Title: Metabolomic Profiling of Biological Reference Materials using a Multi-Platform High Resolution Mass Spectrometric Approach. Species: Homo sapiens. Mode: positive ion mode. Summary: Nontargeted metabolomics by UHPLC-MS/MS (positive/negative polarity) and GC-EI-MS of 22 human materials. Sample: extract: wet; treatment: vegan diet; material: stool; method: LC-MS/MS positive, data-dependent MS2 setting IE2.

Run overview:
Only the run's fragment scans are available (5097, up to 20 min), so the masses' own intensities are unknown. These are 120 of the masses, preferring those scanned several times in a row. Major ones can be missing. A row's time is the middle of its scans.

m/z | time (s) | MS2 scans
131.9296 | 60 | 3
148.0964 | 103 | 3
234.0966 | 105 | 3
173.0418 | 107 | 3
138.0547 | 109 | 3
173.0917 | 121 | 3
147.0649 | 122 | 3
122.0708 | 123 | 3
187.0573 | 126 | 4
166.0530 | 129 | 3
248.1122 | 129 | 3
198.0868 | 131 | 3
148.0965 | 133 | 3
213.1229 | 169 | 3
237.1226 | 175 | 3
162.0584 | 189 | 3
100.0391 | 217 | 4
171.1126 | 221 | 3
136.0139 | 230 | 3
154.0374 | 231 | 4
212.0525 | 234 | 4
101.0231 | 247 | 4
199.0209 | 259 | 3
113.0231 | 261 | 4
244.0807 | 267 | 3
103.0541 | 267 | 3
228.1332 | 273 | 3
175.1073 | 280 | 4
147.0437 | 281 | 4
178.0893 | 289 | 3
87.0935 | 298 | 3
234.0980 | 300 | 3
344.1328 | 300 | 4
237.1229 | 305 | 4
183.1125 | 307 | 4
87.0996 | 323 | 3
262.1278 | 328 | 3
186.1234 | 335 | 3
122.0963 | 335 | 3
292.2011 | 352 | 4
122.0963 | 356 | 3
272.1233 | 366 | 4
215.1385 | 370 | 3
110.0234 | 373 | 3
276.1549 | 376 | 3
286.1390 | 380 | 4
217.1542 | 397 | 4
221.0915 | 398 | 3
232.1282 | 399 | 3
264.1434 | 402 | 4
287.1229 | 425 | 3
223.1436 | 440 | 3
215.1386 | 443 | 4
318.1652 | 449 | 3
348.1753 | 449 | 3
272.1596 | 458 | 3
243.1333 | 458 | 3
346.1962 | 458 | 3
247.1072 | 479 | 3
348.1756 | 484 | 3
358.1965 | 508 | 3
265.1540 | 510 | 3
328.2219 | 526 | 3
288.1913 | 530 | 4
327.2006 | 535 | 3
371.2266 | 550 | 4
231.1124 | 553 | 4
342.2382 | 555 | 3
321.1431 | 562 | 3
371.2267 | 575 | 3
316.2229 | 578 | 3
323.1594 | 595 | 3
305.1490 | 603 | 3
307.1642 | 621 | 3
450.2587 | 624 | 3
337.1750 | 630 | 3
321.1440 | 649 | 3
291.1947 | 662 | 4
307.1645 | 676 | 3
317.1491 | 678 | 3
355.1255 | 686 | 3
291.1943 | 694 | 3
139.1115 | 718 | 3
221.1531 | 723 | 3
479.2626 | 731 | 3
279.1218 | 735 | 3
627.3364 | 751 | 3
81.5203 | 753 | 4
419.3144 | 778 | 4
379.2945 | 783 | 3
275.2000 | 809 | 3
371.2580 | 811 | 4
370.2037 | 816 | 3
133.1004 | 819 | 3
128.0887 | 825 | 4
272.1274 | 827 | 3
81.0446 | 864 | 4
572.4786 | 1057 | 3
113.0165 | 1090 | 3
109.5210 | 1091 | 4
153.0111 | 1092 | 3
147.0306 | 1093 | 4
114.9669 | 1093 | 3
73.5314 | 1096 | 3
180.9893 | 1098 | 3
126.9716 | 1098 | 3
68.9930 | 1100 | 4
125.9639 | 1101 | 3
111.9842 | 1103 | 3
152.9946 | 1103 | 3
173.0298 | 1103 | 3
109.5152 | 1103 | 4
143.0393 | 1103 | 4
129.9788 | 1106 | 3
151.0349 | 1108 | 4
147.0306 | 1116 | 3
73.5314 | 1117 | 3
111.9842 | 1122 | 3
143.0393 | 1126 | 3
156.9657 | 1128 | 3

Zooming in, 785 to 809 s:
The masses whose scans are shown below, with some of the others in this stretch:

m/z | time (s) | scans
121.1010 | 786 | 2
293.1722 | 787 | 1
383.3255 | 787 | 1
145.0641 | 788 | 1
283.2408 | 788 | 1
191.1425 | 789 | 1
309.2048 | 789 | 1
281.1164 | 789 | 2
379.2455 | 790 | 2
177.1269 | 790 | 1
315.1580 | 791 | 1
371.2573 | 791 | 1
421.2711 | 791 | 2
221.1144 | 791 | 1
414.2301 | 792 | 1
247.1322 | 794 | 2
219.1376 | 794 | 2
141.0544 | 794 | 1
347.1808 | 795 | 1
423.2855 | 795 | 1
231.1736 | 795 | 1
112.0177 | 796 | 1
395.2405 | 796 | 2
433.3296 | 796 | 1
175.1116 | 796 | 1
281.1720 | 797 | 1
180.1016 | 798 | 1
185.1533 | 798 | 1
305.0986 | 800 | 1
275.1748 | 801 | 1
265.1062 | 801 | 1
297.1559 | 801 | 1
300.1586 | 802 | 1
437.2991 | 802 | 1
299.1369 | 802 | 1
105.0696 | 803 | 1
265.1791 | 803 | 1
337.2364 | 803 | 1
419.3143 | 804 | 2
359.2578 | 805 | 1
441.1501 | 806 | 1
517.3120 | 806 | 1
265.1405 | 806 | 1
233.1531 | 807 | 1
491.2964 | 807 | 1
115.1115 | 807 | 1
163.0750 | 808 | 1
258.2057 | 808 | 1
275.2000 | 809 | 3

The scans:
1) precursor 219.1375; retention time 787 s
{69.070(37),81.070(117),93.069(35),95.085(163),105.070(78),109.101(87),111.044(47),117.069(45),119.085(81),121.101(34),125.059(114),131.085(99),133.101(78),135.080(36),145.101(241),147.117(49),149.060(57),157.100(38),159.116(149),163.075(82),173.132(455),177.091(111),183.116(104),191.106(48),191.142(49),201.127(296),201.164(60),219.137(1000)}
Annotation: The ion is C14H19O2+. (p = 1.00)

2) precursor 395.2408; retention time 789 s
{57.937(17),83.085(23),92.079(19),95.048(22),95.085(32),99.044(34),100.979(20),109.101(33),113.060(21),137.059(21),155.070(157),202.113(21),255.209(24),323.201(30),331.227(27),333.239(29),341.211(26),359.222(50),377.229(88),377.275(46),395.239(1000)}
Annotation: Neutral losses: H2O to 377.229. Ion formula probably C20H36NaO6+. A better scan would help confirm this. (p = 0.73)

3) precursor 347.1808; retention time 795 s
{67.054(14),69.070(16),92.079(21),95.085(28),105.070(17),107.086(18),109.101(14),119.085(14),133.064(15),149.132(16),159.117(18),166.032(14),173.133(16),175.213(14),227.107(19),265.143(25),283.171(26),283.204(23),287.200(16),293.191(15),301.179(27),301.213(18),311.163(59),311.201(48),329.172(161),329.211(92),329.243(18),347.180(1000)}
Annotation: Low-mass fragments fit 173.133 C13H17+, 159.117 C12H15+, 107.086 C8H11+, 105.070 C8H9+, 95.085 C7H11+. Formula: undetermined. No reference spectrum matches.

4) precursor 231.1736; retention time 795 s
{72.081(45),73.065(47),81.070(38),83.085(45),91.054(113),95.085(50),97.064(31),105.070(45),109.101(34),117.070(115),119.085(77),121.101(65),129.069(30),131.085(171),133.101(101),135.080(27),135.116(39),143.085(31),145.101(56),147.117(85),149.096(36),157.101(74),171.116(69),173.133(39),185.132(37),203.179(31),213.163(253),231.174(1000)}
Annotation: The ion is C16H23O+. (p = 1.00)

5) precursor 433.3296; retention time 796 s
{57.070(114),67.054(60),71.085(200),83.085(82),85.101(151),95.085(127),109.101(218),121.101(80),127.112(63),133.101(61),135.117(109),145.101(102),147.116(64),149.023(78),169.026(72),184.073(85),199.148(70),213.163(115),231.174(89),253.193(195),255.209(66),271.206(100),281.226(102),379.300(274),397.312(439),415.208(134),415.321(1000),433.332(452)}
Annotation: The ion is C27H45O4+. (p = 1.00)

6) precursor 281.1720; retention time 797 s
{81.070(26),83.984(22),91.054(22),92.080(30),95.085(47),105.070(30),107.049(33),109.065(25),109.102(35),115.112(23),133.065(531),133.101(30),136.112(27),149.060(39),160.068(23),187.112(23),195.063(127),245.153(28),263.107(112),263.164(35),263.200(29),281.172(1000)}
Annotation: Low-mass fragments fit 136.112 C9H14N+, 109.102 C8H13+, 95.085 C7H11+. Ranked ion formulas (unconfirmed): C14H26NaO4+ 0.10. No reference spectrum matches.

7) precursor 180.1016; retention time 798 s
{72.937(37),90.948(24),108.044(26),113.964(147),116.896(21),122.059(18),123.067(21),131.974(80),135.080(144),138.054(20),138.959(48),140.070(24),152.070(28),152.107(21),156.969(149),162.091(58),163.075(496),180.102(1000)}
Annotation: Likely formula C10H13NO2 ([M+H]+, ion C10H14NO2+). (p = 0.91).
Chance of each structure:
- Ethylnorepinephrine, CCC(N)C(O)c1ccc(O)c(O)c1 as [M+H-H2O]+, p=0.15
- 4-amino-8-methyl-3,4-dihydro-2H-chromen-5-ol, Cc1ccc(O)c2c1OCCC2N as [M+H]+, p=0.06
- 4-amino-2-methyl-3,4-dihydro-2H-chromen-7-ol, CC1CC(N)c2ccc(O)cc2O1 as [M+H]+, p=0.04
- other, p=0.75

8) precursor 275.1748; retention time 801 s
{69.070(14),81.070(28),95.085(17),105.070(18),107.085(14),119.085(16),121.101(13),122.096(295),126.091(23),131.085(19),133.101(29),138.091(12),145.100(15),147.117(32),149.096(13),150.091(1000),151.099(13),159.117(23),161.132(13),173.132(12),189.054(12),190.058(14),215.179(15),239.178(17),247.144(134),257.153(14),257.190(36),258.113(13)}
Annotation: The ion is C16H23N2O2+. (p = 0.99)

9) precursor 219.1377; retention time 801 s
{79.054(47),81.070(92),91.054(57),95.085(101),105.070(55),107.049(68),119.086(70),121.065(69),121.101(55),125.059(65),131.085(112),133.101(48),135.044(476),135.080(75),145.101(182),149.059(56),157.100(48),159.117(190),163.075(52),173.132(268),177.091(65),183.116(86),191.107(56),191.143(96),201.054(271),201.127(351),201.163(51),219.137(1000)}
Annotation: The ion is C14H19O2+. (p = 1.00)

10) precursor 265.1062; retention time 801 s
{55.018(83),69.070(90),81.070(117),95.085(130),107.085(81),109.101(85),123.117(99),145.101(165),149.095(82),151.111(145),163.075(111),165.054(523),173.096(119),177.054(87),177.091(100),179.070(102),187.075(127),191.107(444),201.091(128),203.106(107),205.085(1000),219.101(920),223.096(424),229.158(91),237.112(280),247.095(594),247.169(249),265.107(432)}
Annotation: The ion is C14H17O5+. (p = 1.00)

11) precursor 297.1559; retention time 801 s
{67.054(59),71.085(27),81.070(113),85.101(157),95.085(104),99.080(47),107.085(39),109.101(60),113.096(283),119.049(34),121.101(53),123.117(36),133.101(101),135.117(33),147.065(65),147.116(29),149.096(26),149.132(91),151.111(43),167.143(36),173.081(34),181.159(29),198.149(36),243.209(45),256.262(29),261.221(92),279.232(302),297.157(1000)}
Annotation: The ion is C16H22N2NaO2+. Another ion of the same compound would help confirm this. (p = 0.92)

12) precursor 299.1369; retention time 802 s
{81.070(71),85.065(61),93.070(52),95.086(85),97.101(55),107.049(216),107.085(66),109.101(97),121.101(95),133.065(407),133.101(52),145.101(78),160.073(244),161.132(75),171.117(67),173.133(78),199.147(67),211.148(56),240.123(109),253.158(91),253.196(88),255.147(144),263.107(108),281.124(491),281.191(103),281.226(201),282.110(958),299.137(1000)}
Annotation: Neutral losses: NH3 to 282.110, CO2 to 255.147. Ion formula probably C15H20N2NaO3+. (p = 0.51)

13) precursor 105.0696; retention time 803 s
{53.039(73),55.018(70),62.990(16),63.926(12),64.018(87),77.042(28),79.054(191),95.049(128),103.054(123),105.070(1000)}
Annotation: The ion is C8H9+. A better scan would help confirm this.

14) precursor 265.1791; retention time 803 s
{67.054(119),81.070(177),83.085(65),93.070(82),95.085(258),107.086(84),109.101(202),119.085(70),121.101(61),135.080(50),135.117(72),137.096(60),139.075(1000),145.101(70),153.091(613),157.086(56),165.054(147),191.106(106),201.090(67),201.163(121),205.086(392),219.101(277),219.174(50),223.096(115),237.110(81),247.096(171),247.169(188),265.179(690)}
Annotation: The ion is C16H25O3+. (p = 0.99)

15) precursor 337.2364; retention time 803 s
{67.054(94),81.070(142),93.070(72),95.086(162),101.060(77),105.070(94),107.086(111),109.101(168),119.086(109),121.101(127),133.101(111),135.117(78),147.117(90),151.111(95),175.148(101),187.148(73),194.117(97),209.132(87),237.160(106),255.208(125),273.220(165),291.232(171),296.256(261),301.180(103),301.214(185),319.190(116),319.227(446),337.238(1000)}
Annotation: The ion is C20H33O4+. (p = 1.00).
Chance of each structure:
- CC1CCC2(CO)C(C(=O)O)=CCCC2C1(C)CCC(CO)CCO as [M+H-H2O]+, p=0.04
- Dihydroagathic acid, C=C1CCC2C(C)(C(=O)O)CCCC2(C)C1CCC(C)CC(=O)O as [M+H]+, p=0.04
- CC1(C(=O)O)CCCC2(C)C3CCC4CC3(CCC12)CC4(O)CO as [M+H]+, p=0.03
- C=C1CCC2C(C)(C(=O)O)CCCC2(C)C1CCC(=CCO)CO as [M+H]+, p=0.03
- other, p=0.86

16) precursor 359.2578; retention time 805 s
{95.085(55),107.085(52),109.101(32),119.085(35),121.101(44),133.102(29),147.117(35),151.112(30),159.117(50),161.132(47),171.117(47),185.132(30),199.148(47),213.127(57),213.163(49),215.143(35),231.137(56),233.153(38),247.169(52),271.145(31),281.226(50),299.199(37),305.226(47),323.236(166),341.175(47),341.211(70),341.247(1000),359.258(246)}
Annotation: The ion is C23H35O3+. (p = 1.00) Likely class: Steroids and steroid derivatives.

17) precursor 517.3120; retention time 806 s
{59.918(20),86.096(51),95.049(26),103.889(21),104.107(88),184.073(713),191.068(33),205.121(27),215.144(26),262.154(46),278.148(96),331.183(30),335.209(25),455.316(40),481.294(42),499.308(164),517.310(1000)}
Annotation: Low-mass fragments fit 104.107 C5H14NO+, 86.096 C5H12N+. Formula: undetermined. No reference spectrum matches.

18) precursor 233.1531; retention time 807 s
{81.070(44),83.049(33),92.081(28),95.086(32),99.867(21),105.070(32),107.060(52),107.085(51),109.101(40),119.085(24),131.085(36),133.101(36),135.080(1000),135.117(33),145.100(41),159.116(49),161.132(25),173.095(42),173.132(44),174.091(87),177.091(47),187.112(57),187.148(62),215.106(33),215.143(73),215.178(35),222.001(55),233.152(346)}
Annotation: Likely formula C15H20O2 ([M+H]+, ion C15H21O2+). (p = 0.74)

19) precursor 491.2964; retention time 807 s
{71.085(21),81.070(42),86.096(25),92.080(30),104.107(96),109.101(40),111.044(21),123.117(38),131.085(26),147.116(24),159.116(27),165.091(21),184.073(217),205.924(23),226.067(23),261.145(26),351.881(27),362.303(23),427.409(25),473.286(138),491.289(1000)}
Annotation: Neutral losses: H2O to 473.286. Low-mass fragments fit 159.116 C12H15+, 123.117 C9H15+, 109.101 C8H13+, 104.107 C5H14NO+, 81.070 C6H9+. Often a marker: 104.107 (choline); isomers are possible. Formula: undetermined. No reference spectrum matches.

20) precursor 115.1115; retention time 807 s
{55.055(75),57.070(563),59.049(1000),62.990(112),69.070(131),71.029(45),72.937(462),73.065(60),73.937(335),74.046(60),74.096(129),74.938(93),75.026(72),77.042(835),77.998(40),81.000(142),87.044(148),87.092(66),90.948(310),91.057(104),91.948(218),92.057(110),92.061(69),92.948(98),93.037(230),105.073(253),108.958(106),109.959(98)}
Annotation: Neutral losses: C2H6O to 69.070, C4H8 to 59.049. Likely formula C7H14O ([M+H]+, ion C7H15O+).

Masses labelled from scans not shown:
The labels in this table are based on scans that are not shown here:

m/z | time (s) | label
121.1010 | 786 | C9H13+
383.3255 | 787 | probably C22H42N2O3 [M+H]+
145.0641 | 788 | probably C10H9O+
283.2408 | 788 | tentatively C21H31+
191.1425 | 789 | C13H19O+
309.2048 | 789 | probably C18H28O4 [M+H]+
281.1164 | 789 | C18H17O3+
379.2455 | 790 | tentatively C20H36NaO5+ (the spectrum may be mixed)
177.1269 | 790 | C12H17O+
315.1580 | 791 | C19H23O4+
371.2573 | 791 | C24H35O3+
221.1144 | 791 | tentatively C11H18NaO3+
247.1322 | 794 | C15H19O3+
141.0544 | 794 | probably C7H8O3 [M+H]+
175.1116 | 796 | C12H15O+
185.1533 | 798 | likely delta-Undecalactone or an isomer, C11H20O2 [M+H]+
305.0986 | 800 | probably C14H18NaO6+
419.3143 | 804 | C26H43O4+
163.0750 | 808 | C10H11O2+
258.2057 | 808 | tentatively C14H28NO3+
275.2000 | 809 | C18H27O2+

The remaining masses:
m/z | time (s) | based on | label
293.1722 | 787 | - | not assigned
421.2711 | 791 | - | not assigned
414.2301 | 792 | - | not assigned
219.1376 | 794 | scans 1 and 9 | C14H19O2+
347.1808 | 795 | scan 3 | not assigned
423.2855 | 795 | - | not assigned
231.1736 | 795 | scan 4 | C16H23O+
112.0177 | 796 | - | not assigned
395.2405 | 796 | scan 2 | tentatively C20H36NaO6+
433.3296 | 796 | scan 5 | C27H45O4+
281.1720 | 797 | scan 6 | not assigned
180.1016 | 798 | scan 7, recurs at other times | probably C10H13NO2 [M+H]+ (perhaps background, or a peak's tail)
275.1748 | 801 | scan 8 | C16H23N2O2+
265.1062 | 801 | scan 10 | C14H17O5+
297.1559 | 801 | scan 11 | probably C16H22N2NaO2+
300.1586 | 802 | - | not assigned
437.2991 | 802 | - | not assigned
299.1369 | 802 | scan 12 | tentatively C15H20N2NaO3+
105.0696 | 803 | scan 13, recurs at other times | probably C8H9+ (perhaps background, or a peak's tail)
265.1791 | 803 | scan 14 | C16H25O3+
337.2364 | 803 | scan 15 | C20H33O4+
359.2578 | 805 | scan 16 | C23H35O3+
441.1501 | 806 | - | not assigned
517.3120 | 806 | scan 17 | not assigned
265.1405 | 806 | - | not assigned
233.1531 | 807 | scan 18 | probably C15H20O2 [M+H]+
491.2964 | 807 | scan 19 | not assigned
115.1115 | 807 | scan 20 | probably C7H14O [M+H]+